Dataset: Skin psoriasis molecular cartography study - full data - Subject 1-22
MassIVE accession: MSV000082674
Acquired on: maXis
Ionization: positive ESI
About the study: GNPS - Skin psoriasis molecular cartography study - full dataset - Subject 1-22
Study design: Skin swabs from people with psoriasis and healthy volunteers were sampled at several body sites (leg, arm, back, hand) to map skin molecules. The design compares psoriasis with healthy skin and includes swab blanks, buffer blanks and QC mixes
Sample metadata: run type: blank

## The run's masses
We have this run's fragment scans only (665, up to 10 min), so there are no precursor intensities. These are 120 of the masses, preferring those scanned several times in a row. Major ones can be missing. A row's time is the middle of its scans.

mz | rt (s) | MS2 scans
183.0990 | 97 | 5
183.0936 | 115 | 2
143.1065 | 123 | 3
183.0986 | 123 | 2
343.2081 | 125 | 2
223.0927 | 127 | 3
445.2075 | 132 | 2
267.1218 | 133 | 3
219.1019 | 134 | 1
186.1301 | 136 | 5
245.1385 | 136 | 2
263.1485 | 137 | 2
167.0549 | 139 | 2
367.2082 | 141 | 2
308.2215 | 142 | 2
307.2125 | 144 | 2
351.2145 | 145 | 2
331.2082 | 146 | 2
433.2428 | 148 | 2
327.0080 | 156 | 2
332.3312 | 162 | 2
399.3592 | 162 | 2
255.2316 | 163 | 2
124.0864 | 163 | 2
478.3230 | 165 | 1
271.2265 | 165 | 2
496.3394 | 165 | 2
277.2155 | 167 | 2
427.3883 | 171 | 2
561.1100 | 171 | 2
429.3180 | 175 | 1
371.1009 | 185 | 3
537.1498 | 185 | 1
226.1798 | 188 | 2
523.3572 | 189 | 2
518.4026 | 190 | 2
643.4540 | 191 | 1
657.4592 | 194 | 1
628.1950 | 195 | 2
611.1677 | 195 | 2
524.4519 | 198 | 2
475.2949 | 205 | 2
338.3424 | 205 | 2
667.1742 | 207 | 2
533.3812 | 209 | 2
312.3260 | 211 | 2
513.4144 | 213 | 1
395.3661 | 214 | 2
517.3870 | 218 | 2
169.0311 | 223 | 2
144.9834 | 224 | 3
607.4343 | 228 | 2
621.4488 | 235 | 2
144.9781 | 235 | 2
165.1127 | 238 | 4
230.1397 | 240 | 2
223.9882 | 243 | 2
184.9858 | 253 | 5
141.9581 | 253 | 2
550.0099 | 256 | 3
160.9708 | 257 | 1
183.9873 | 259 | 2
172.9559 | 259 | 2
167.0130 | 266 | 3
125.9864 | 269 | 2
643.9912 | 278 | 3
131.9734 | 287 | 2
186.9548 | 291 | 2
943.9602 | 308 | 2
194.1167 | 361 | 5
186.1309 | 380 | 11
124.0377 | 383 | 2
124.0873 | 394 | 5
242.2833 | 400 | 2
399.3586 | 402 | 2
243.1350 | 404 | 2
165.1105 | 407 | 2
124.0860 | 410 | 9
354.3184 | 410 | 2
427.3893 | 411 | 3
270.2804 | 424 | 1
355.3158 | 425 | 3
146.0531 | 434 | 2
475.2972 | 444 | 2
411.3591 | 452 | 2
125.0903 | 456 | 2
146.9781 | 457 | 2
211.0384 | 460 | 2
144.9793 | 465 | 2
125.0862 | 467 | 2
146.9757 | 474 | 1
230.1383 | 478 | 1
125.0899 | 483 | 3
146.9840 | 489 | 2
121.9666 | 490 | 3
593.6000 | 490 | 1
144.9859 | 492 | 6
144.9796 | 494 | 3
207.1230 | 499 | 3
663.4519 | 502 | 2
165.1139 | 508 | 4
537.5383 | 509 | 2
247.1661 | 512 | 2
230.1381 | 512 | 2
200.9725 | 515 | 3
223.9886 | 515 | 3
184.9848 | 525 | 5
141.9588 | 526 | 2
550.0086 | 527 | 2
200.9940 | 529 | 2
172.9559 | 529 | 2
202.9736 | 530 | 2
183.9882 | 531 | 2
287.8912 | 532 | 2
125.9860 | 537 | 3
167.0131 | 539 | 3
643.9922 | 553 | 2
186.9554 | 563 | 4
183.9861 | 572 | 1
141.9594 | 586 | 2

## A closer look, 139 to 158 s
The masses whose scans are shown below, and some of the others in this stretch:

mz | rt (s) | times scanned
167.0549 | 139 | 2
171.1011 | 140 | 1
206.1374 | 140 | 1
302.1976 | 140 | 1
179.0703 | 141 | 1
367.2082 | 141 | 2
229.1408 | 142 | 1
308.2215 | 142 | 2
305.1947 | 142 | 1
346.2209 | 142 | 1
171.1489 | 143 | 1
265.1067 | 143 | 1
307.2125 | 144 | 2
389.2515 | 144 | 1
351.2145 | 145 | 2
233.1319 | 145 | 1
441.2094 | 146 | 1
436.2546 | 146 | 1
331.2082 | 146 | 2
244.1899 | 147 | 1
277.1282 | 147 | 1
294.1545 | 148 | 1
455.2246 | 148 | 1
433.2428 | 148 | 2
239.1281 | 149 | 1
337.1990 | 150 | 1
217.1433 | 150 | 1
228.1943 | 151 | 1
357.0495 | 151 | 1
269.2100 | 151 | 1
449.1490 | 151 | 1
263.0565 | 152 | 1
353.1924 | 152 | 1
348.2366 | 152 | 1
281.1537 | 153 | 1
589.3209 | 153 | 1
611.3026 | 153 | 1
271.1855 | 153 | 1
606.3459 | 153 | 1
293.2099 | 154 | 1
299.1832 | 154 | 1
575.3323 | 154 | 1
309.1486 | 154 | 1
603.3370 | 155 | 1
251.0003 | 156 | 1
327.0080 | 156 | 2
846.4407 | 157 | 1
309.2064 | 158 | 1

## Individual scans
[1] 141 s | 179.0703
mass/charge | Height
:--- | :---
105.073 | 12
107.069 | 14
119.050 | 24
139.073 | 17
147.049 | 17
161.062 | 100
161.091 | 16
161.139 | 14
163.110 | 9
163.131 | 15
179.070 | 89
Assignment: Likely formula C10H10O3 ([M+H]+, ion C10H11O3+).

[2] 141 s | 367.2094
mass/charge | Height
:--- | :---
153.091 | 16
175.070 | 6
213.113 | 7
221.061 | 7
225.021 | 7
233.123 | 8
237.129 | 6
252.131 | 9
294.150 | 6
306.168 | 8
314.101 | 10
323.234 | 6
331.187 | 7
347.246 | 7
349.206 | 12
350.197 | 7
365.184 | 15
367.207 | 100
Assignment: Best ion formula, uncertain: C18H32NaO6+. The call may need more than this one scan.

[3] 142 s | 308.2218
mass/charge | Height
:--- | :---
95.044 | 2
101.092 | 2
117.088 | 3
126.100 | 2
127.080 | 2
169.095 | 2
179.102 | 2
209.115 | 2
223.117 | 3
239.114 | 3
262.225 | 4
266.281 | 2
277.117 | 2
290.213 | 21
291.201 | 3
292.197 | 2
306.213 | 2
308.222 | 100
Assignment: The ion is C18H30NO3+.

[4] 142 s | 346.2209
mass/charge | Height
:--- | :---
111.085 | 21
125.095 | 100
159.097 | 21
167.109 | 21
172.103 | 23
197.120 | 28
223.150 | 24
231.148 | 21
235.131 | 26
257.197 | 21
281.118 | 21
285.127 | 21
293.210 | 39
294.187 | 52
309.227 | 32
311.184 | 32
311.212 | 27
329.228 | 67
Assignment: Best ion formula, uncertain: C17H32NO6+. The call may need more than this one scan. Much of the strong signal is not assigned to this ion.

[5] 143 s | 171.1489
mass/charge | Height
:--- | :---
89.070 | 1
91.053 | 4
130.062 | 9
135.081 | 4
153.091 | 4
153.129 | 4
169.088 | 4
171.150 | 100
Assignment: By mass alone: 89.070 C3H9N2O+.

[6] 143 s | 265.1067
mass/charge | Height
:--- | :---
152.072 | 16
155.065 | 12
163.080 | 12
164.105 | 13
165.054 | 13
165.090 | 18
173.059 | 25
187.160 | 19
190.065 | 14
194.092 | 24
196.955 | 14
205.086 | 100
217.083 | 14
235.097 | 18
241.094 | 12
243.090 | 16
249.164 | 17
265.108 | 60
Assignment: The ion is C14H17O5+.

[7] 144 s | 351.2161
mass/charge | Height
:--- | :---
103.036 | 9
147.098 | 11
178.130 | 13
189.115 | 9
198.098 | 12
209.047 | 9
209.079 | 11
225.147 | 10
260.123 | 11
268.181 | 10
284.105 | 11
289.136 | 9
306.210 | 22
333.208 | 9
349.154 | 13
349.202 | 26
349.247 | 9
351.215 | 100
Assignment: Best ion formula, uncertain: C20H31O5+.

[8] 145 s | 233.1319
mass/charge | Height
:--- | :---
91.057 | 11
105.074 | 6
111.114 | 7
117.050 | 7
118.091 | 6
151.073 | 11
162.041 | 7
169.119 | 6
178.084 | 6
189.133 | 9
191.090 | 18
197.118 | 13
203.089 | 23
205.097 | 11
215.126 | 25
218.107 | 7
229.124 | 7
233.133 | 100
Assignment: Best ion formula, uncertain: C18H17+. The call may need more than this one scan. Much of the strong signal is not assigned to this ion.

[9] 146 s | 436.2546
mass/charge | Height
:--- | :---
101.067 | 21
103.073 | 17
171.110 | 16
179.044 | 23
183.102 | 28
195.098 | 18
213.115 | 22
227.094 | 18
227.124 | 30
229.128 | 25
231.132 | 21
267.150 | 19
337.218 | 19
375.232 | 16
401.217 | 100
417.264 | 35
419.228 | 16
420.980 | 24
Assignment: Losses from the precursor: NH3 to 419.228, H2O + NH3 to 401.217.

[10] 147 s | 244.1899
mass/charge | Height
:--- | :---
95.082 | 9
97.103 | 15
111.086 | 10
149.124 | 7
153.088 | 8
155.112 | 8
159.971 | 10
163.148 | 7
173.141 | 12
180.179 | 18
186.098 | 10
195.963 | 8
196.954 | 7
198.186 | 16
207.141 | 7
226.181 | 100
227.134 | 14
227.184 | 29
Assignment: Likely formula C13H25NO3 ([M+H]+, ion C13H26NO3+). (p = 0.72).
Peak formulas, by exact mass:
163.148 C12H19+
198.186 C12H24NO+
226.181 C13H24NO2+

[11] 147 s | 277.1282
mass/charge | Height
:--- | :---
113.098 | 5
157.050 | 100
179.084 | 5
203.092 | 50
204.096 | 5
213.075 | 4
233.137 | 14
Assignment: Likely Triethyl citrate, CCOC(=O)CC(O)(CC(=O)OCC)C(=O)OCC (C12H20O7, [M+H]+). (p = 0.71).
Peak formulas, by exact mass:
157.050 C7H9O4+
203.092 C9H15O5+
213.075 C10H13O5+
233.137 C11H21O5+
Possible structures for C12H20O7 [M+H]+ (probability):
Triethyl citrate, CCOC(=O)CC(O)(CC(=O)OCC)C(=O)OCC, p=71%
diethyl 3-hydroxy-3-(2-methoxyacetyl)pentanedioate, CCOC(=O)CC(O)(CC(=O)OCC)C(=O)COC, p=5%
none of these, p=24%

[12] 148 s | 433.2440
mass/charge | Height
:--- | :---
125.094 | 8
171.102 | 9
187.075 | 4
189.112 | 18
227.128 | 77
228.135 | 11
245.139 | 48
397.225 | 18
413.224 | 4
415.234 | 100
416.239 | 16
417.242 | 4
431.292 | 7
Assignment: Best ion formula, uncertain: C21H37O9+.
Peak formulas, by exact mass:
171.102 C9H15O3+
187.075 C12H11O2+
189.112 C9H17O4+
227.128 C12H19O4+
245.139 C12H21O5+
415.234 C21H35O8+

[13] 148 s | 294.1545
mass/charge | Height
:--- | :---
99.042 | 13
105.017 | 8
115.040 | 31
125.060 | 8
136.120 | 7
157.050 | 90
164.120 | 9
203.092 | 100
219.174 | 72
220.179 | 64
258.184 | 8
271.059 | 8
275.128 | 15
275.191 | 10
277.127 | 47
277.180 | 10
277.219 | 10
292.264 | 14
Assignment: Comes out with scan 11, and together they fit one molecule, C12H20O7, as [M+H]+ there and [M+NH4]+ here. That would make the ion C12H24NO7+.
Peak formulas, by exact mass:
105.017 C3H5O4+
115.040 C5H7O3+
125.060 C7H9O2+
157.050 C7H9O4+
203.092 C9H15O5+
277.127 C12H21O7+

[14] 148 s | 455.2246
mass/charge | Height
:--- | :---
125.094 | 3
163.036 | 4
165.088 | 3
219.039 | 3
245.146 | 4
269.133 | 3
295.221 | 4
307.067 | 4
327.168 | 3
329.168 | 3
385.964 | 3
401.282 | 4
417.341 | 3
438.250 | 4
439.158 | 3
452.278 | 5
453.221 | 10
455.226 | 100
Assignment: The ion is C21H36NaO9+. Another ion of the same compound would help confirm this.

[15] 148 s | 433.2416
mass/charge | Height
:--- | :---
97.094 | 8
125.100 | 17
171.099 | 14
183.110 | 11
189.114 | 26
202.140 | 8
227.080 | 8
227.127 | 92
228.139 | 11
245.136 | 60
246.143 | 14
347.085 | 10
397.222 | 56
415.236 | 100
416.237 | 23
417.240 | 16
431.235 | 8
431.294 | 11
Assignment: The ion is C21H37O9+. This scan alone may not settle the call.

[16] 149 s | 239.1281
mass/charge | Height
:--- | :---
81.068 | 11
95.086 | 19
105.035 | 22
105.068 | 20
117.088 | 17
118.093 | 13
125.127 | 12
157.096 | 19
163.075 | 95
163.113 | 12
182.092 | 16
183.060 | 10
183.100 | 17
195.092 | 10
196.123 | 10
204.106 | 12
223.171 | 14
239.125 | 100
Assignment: Candidate ion formulas, none certain: C13H19O4+ 0.17. Losses from the precursor: HNCO to 196.123. By mass alone: 163.113 C11H15O+, 95.086 C7H11+.

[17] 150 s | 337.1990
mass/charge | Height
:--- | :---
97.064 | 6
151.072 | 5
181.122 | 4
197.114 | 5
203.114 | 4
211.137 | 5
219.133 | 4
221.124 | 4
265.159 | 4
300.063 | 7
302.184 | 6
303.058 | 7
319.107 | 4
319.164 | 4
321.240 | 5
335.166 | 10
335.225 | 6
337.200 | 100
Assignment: Best ion formula, uncertain: C17H30NaO5+. Another ion of the same compound would help confirm this.

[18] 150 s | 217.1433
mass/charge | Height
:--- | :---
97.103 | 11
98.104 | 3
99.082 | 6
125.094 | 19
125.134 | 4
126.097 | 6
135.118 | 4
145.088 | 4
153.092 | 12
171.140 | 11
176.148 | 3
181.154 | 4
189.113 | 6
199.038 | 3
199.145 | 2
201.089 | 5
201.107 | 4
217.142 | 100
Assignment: Likely formula C11H20O4 ([M+H]+, ion C11H21O4+).

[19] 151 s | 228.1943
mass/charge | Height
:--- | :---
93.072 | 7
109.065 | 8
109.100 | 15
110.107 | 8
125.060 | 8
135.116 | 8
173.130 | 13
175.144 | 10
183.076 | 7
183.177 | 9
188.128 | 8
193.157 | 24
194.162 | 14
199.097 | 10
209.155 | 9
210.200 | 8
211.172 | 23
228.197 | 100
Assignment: Best ion formula, uncertain: C13H26NO2+.

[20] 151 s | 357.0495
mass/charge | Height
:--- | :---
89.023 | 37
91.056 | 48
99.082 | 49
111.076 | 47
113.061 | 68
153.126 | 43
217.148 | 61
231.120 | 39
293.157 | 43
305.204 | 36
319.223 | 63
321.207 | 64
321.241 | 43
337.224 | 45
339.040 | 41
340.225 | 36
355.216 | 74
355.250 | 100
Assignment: Losses from the precursor: H2O to 339.040. By mass alone: 89.023 C3H5O3+.

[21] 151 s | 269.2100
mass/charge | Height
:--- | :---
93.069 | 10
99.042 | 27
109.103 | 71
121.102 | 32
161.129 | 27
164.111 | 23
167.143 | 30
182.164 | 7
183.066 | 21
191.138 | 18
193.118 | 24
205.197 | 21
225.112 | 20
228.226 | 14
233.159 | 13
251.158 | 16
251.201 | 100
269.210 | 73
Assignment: Best ion formula, uncertain: C16H29O3+.

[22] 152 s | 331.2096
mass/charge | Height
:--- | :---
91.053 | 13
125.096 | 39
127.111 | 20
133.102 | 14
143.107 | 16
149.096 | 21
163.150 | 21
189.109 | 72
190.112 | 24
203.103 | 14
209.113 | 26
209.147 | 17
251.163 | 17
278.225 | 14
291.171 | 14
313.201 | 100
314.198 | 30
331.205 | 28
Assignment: By mass alone: 133.102 C10H13+.

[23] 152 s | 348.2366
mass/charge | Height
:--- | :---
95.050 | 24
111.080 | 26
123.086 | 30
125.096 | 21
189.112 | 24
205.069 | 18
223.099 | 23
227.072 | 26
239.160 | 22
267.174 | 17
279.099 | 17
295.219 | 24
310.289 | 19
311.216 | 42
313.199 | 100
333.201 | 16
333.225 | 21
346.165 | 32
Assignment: Losses from the precursor: H2O + NH3 to 313.199. By mass alone: 95.050 C6H7O+.

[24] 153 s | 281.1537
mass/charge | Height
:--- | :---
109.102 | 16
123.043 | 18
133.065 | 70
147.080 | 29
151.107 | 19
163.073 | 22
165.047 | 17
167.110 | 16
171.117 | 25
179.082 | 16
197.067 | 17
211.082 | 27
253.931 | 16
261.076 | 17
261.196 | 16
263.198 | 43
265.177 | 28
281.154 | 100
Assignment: Best ion formula, uncertain: C19H21O2+. Much of the strong signal is not assigned to this ion.

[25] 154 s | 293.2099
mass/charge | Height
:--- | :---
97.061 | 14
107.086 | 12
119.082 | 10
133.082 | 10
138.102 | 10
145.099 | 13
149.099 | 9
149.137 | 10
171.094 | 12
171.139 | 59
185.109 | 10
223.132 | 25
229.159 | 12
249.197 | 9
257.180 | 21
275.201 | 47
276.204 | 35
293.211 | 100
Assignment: Best ion formula, uncertain: C18H29O3+.

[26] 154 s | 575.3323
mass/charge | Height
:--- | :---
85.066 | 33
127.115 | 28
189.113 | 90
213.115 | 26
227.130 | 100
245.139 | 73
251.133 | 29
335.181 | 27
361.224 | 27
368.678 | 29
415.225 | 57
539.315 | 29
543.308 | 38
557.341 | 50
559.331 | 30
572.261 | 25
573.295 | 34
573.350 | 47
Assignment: Losses from the precursor: CH4O to 543.308.

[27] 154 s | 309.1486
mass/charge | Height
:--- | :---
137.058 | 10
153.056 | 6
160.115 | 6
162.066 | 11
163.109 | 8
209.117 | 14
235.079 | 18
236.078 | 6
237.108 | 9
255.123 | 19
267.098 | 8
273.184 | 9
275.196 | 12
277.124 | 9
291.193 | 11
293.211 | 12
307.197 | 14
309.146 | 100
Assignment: Best ion formula, uncertain: C20H21O3+. The call may need more than this one scan.

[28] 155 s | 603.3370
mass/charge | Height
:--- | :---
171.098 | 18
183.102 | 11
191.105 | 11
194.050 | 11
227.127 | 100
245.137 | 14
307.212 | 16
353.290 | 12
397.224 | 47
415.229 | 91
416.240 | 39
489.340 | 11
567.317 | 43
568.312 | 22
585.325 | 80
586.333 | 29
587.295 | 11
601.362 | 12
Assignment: Best ion formula, uncertain: C30H51O12+. (p = 0.81).
Peak formulas, by exact mass:
183.102 C10H15O3+
191.105 C12H15O2+
227.127 C12H19O4+
245.137 C12H21O5+
307.212 C15H31O6+
397.224 C21H33O7+
415.229 C21H35O8+
416.240 C21H36O8+•
489.340 C26H49O8+
567.317 C30H47O10+
585.325 C30H49O11+
586.333 C30H50O11+•

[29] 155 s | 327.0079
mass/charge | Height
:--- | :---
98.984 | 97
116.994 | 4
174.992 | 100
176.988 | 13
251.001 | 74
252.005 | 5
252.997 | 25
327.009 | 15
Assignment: Best ion formula, uncertain: C9H19Cl3O4P+.

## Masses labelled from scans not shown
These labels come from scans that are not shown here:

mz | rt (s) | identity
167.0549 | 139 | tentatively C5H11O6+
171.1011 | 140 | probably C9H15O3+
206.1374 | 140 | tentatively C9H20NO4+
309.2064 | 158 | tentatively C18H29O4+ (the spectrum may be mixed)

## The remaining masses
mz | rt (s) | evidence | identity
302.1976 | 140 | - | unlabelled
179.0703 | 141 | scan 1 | probably C10H10O3 [M+H]+
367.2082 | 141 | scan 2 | tentatively C18H32NaO6+
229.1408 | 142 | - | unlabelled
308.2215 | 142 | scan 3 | probably C18H30NO3+
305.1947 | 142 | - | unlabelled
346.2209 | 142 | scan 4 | tentatively C17H32NO6+ (the spectrum may be mixed)
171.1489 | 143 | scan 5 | unlabelled
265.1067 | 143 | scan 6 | probably C14H17O5+
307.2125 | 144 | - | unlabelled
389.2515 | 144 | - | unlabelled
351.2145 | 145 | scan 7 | tentatively C20H31O5+
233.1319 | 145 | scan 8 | tentatively C18H17+ (the spectrum may be mixed)
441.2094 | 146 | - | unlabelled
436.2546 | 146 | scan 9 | unlabelled
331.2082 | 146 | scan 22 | unlabelled
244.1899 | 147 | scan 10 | probably C13H25NO3 [M+H]+
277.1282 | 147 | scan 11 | likely Triethyl citrate, C12H20O7 [M+H]+, usually a lab contaminant
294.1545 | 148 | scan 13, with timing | probably [M+NH4]+ of the molecule that gives 277.1282 (likely Triethyl citrate), usually a lab contaminant
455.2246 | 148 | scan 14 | probably C21H36NaO9+
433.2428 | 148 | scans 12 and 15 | tentatively C21H37O9+
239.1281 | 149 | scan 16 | unlabelled
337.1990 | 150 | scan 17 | tentatively C17H30NaO5+
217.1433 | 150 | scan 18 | probably C11H20O4 [M+H]+
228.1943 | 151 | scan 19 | tentatively C13H26NO2+
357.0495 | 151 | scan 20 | unlabelled
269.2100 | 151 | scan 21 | tentatively C16H29O3+
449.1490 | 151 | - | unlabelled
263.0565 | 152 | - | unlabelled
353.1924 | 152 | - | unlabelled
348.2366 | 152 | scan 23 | unlabelled
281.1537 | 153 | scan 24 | tentatively C19H21O2+ (the spectrum may be mixed)
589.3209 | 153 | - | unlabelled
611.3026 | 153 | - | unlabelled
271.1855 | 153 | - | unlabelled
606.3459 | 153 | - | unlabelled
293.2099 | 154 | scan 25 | tentatively C18H29O3+
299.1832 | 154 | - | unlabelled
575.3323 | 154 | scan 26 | unlabelled
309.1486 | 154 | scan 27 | tentatively C20H21O3+
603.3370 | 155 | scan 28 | tentatively C30H51O12+
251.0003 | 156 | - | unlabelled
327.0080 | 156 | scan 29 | tentatively C9H19Cl3O4P+
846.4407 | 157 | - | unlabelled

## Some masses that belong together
- At 147 s, 2 masses probably come from one molecule, likely Triethyl citrate (C12H20O7), usually a lab contaminant: 277.1282 [M+H]+ and 294.1545 [M+NH4]+.